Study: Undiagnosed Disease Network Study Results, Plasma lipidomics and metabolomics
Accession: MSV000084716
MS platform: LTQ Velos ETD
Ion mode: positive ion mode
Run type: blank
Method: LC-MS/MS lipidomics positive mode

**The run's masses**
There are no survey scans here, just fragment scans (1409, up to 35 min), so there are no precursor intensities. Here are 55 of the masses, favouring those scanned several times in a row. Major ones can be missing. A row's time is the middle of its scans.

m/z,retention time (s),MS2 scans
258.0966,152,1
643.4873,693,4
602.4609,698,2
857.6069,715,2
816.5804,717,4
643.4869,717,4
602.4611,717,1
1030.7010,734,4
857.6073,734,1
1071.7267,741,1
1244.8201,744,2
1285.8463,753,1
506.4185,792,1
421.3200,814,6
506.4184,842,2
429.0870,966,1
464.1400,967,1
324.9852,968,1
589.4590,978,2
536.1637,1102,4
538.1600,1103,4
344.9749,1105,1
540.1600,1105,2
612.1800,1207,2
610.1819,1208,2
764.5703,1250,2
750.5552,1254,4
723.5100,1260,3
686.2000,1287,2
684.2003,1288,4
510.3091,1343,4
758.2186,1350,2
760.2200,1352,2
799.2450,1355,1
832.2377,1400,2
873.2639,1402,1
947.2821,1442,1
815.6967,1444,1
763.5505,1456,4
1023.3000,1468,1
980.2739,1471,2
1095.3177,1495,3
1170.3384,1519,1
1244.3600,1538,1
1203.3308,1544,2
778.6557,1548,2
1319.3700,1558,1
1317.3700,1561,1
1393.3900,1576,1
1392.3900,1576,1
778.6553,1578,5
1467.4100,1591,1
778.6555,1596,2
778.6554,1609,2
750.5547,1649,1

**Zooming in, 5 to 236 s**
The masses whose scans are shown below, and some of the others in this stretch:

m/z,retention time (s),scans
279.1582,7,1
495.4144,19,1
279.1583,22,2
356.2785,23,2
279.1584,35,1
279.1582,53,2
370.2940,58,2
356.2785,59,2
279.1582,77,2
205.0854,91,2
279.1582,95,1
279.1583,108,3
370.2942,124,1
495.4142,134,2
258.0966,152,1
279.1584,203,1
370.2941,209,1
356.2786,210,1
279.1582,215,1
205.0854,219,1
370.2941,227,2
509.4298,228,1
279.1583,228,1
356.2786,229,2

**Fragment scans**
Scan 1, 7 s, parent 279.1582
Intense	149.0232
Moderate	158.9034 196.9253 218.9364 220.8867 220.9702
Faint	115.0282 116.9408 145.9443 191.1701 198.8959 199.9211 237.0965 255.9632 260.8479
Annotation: Likely formula C16H22O4 ([M+H]+, ion C16H23O4+). (p = 0.86). Likely class: Benzene and substituted derivatives. This scan alone may not settle the call.
Peak assignments:
- 149.0232 = C8H5O3+

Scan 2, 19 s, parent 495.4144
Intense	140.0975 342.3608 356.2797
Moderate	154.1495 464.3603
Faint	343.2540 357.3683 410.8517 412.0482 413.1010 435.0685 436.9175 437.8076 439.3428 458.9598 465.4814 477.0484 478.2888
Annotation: Best ion formula, uncertain: C29H55N2O4+. (p = 0.57).
Peak assignments:
- 356.2797 = C20H38NO4+

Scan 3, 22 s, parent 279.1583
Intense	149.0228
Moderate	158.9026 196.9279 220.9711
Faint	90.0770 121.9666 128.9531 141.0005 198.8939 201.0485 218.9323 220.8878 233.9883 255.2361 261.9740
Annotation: Ion formula C16H23O4+; adduct and structure open. (p = 0.98). Likely class: Benzene and substituted derivatives. This scan alone may not settle the call.
Peak assignments:
- 149.0228 = C8H5O3+
Candidates for C16H22O4 [M+H]+, with the chance of each:
- Diisobutyl phthalate, CC(C)COC(=O)c1ccccc1C(=O)OCC(C)C (0.23)
- Octyl hydrogen phthalate, CCCCCCCCOC(=O)c1ccccc1C(=O)O (0.05)
- Dibutyl phthalate, CCCCOC(=O)c1ccccc1C(=O)OCCCC (0.05)
- none of these (0.67)

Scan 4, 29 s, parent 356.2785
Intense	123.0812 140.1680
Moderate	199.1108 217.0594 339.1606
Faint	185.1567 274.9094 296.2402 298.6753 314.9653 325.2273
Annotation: Best ion formula, uncertain: C20H38NO4+.

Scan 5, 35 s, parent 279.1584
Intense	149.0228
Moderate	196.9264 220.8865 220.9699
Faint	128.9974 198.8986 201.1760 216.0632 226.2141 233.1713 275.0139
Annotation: Likely formula C16H22O4 ([M+H]+, ion C16H23O4+). (p = 0.90). Likely class: Benzene and substituted derivatives. This scan alone may not settle the call.
Peak assignments:
- 149.0228 = C8H5O3+

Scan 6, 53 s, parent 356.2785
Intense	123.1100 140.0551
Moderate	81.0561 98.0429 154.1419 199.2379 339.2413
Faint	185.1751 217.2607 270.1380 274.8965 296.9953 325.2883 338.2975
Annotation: Best ion formula, uncertain: C20H38NO4+. This scan alone may not settle the call. Much of the strong signal is not assigned to this ion.

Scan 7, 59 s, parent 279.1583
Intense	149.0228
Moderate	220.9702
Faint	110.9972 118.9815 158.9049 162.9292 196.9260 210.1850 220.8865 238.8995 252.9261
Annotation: Likely formula C16H22O4 ([M+H]+, ion C16H23O4+). (p = 0.86). Likely class: Benzene and substituted derivatives. This scan alone may not settle the call.
Peak assignments:
- 149.0228 = C8H5O3+

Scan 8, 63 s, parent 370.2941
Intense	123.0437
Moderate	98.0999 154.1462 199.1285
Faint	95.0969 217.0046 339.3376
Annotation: Best ion formula, uncertain: C21H40NO4+. (p = 0.80).
Peak assignments:
- 123.0437 = C7H7O2+

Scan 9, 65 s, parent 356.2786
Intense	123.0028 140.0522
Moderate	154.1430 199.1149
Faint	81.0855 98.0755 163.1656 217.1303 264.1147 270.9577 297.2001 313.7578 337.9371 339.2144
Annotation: Best ion formula, uncertain: C20H38NO4+. This scan alone may not settle the call. Much of the strong signal is not assigned to this ion.

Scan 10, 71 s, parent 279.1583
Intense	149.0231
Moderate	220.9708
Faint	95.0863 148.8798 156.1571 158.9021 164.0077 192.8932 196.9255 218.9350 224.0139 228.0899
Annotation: Likely formula C16H22O4 ([M+H]+, ion C16H23O4+). (p = 0.94). Likely class: Benzene and substituted derivatives.
Peak assignments:
- 149.0231 = C8H5O3+

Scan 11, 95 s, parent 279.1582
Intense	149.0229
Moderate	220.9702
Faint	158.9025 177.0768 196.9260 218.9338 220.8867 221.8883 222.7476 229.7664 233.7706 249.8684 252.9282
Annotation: Likely formula C16H22O4 ([M+H]+, ion C16H23O4+). (p = 0.77). Likely class: Benzene and substituted derivatives. This scan alone may not settle the call.
Peak assignments:
- 149.0229 = C8H5O3+
Candidates for C16H22O4 [M+H]+, with the chance of each:
- Diisobutyl phthalate, CC(C)COC(=O)c1ccccc1C(=O)OCC(C)C (0.23)
- Octyl hydrogen phthalate, CCCCCCCCOC(=O)c1ccccc1C(=O)O (0.06)
- Dibutyl phthalate, CCCCOC(=O)c1ccccc1C(=O)OCCCC (0.05)
- none of these (0.66)

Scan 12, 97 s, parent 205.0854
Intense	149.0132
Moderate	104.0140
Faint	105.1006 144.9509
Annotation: Likely inorganic or metal-containing ion. This scan alone may not settle the call. (p = 0.73)

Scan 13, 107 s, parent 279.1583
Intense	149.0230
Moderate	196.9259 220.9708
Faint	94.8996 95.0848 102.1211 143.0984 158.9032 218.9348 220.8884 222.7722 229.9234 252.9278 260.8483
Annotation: Likely formula C16H22O4 ([M+H]+, ion C16H23O4+). (p = 0.86). Likely class: Benzene and substituted derivatives. This scan alone may not settle the call.
Peak assignments:
- 95.0848 = C7H11+
- 149.0230 = C8H5O3+

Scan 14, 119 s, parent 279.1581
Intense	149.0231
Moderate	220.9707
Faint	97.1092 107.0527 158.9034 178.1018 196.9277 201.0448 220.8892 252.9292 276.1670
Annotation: Likely formula C16H22O4 ([M+H]+, ion C16H23O4+). (p = 0.72). Likely class: Benzene and substituted derivatives. This scan alone may not settle the call.
Peak assignments:
- 149.0231 = C8H5O3+
Candidates for C16H22O4 [M+H]+, with the chance of each:
- Diisobutyl phthalate, CC(C)COC(=O)c1ccccc1C(=O)OCC(C)C (0.12)
- Octyl hydrogen phthalate, CCCCCCCCOC(=O)c1ccccc1C(=O)O (0.05)
- Dibutyl phthalate, CCCCOC(=O)c1ccccc1C(=O)OCCCC (0.05)
- none of these (0.78)

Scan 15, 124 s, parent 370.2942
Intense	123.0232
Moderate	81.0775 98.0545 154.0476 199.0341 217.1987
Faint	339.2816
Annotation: Best ion formula, uncertain: C21H40NO4+. This scan alone may not settle the call.

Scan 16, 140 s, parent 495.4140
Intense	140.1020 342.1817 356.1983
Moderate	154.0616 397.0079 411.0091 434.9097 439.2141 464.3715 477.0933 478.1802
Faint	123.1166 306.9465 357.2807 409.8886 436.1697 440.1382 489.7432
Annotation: Precursor loses CH5N to 464.3715. Low-mass fragments fit 123.1166 C9H15+.

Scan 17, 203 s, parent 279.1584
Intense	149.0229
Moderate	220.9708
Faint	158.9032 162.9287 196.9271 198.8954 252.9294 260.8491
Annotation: Likely formula C16H22O4 ([M+H]+, ion C16H23O4+). (p = 0.94). Likely class: Benzene and substituted derivatives.
Peak assignments:
- 149.0229 = C8H5O3+

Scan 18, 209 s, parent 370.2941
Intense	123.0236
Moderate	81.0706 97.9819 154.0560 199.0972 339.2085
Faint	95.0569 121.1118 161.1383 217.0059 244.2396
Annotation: Best ion formula, uncertain: C21H40NO4+.

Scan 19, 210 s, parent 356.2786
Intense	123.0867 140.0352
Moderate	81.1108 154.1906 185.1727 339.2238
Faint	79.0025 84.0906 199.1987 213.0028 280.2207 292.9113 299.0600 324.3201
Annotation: Best ion formula, uncertain: C20H38NO4+. This scan alone may not settle the call. Much of the strong signal is not assigned to this ion.

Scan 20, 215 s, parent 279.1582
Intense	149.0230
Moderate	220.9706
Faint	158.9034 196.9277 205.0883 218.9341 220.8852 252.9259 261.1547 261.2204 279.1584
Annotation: Likely formula C16H22O4 ([M+H]+, ion C16H23O4+). (p = 0.94). Likely class: Benzene and substituted derivatives.
Peak assignments:
- 149.0230 = C8H5O3+
- 279.1584 = C16H23O4+ precursor

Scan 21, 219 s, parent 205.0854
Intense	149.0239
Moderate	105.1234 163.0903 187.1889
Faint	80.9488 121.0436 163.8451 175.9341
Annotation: Ion formula C12H13O3+; adduct and structure open. (p = 0.95).
Peak assignments:
- 149.0239 = C8H5O3+ (loss of C4H8)
Candidates for C12H14O4 [M+H-H2O]+, with the chance of each:
- Diethyl phthalate, CCOC(=O)c1ccccc1C(=O)OCC (0.13)
- none of these (0.87)

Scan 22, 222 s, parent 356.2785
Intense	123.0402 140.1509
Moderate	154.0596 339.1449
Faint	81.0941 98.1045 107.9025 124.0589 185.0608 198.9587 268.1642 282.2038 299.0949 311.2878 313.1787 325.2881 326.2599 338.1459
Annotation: Best ion formula, uncertain: C20H38NO4+. Much of the strong signal is not assigned to this ion.

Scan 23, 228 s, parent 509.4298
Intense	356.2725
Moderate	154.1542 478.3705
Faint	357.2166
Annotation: Best ion formula, uncertain: C30H57N2O4+.

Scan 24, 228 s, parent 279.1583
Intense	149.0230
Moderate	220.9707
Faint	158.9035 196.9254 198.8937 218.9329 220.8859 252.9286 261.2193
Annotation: Likely formula C16H22O4 ([M+H]+, ion C16H23O4+). This scan alone may not settle the call. (p = 0.90).
Peak assignments:
- 149.0230 = C8H5O3+

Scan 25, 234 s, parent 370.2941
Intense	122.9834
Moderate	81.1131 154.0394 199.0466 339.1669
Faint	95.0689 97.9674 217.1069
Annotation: Best ion formula, uncertain: C21H40NO4+. This scan alone may not settle the call. Much of the strong signal is not assigned to this ion.

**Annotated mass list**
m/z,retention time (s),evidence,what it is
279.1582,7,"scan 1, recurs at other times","probably C16H22O4 [M+H]+ (perhaps background, or a peak's tail)"
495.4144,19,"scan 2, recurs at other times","tentatively C29H55N2O4+ (perhaps background, or a peak's tail)"
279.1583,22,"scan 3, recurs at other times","probably C16H23O4+ (perhaps background, or a peak's tail)"
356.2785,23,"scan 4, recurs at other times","tentatively C20H38NO4+ (perhaps background, or a peak's tail)"
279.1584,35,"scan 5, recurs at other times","probably C16H22O4 [M+H]+ (perhaps background, or a peak's tail)"
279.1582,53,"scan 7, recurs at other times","probably C16H22O4 [M+H]+ (perhaps background, or a peak's tail)"
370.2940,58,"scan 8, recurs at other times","tentatively C21H40NO4+ (perhaps background, or a peak's tail)"
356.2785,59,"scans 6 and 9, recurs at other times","tentatively C20H38NO4+ (the spectrum may be mixed) (perhaps background, or a peak's tail)"
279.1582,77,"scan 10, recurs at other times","probably C16H22O4 [M+H]+ (perhaps background, or a peak's tail)"
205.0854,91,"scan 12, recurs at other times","probably an inorganic or metal-containing ion (perhaps background, or a peak's tail)"
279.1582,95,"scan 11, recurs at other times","probably C16H22O4 [M+H]+ (perhaps background, or a peak's tail)"
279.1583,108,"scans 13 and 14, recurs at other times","probably C16H22O4 [M+H]+ (perhaps background, or a peak's tail)"
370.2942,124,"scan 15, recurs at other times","tentatively C21H40NO4+ (perhaps background, or a peak's tail)"
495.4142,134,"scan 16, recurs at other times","unknown (perhaps background, or a peak's tail)"
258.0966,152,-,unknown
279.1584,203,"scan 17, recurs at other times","probably C16H22O4 [M+H]+ (perhaps background, or a peak's tail)"
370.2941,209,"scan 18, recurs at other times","tentatively C21H40NO4+ (perhaps background, or a peak's tail)"
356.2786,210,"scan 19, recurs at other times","tentatively C20H38NO4+ (the spectrum may be mixed) (perhaps background, or a peak's tail)"
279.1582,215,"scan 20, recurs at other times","probably C16H22O4 [M+H]+ (perhaps background, or a peak's tail)"
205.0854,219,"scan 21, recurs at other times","C12H13O3+ (perhaps background, or a peak's tail)"
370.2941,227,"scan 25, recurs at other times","tentatively C21H40NO4+ (the spectrum may be mixed) (perhaps background, or a peak's tail)"
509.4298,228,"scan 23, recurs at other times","tentatively C30H57N2O4+ (perhaps background, or a peak's tail)"
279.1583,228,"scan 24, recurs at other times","probably C16H22O4 [M+H]+ (perhaps background, or a peak's tail)"
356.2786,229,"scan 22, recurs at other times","tentatively C20H38NO4+ (the spectrum may be mixed) (perhaps background, or a peak's tail)"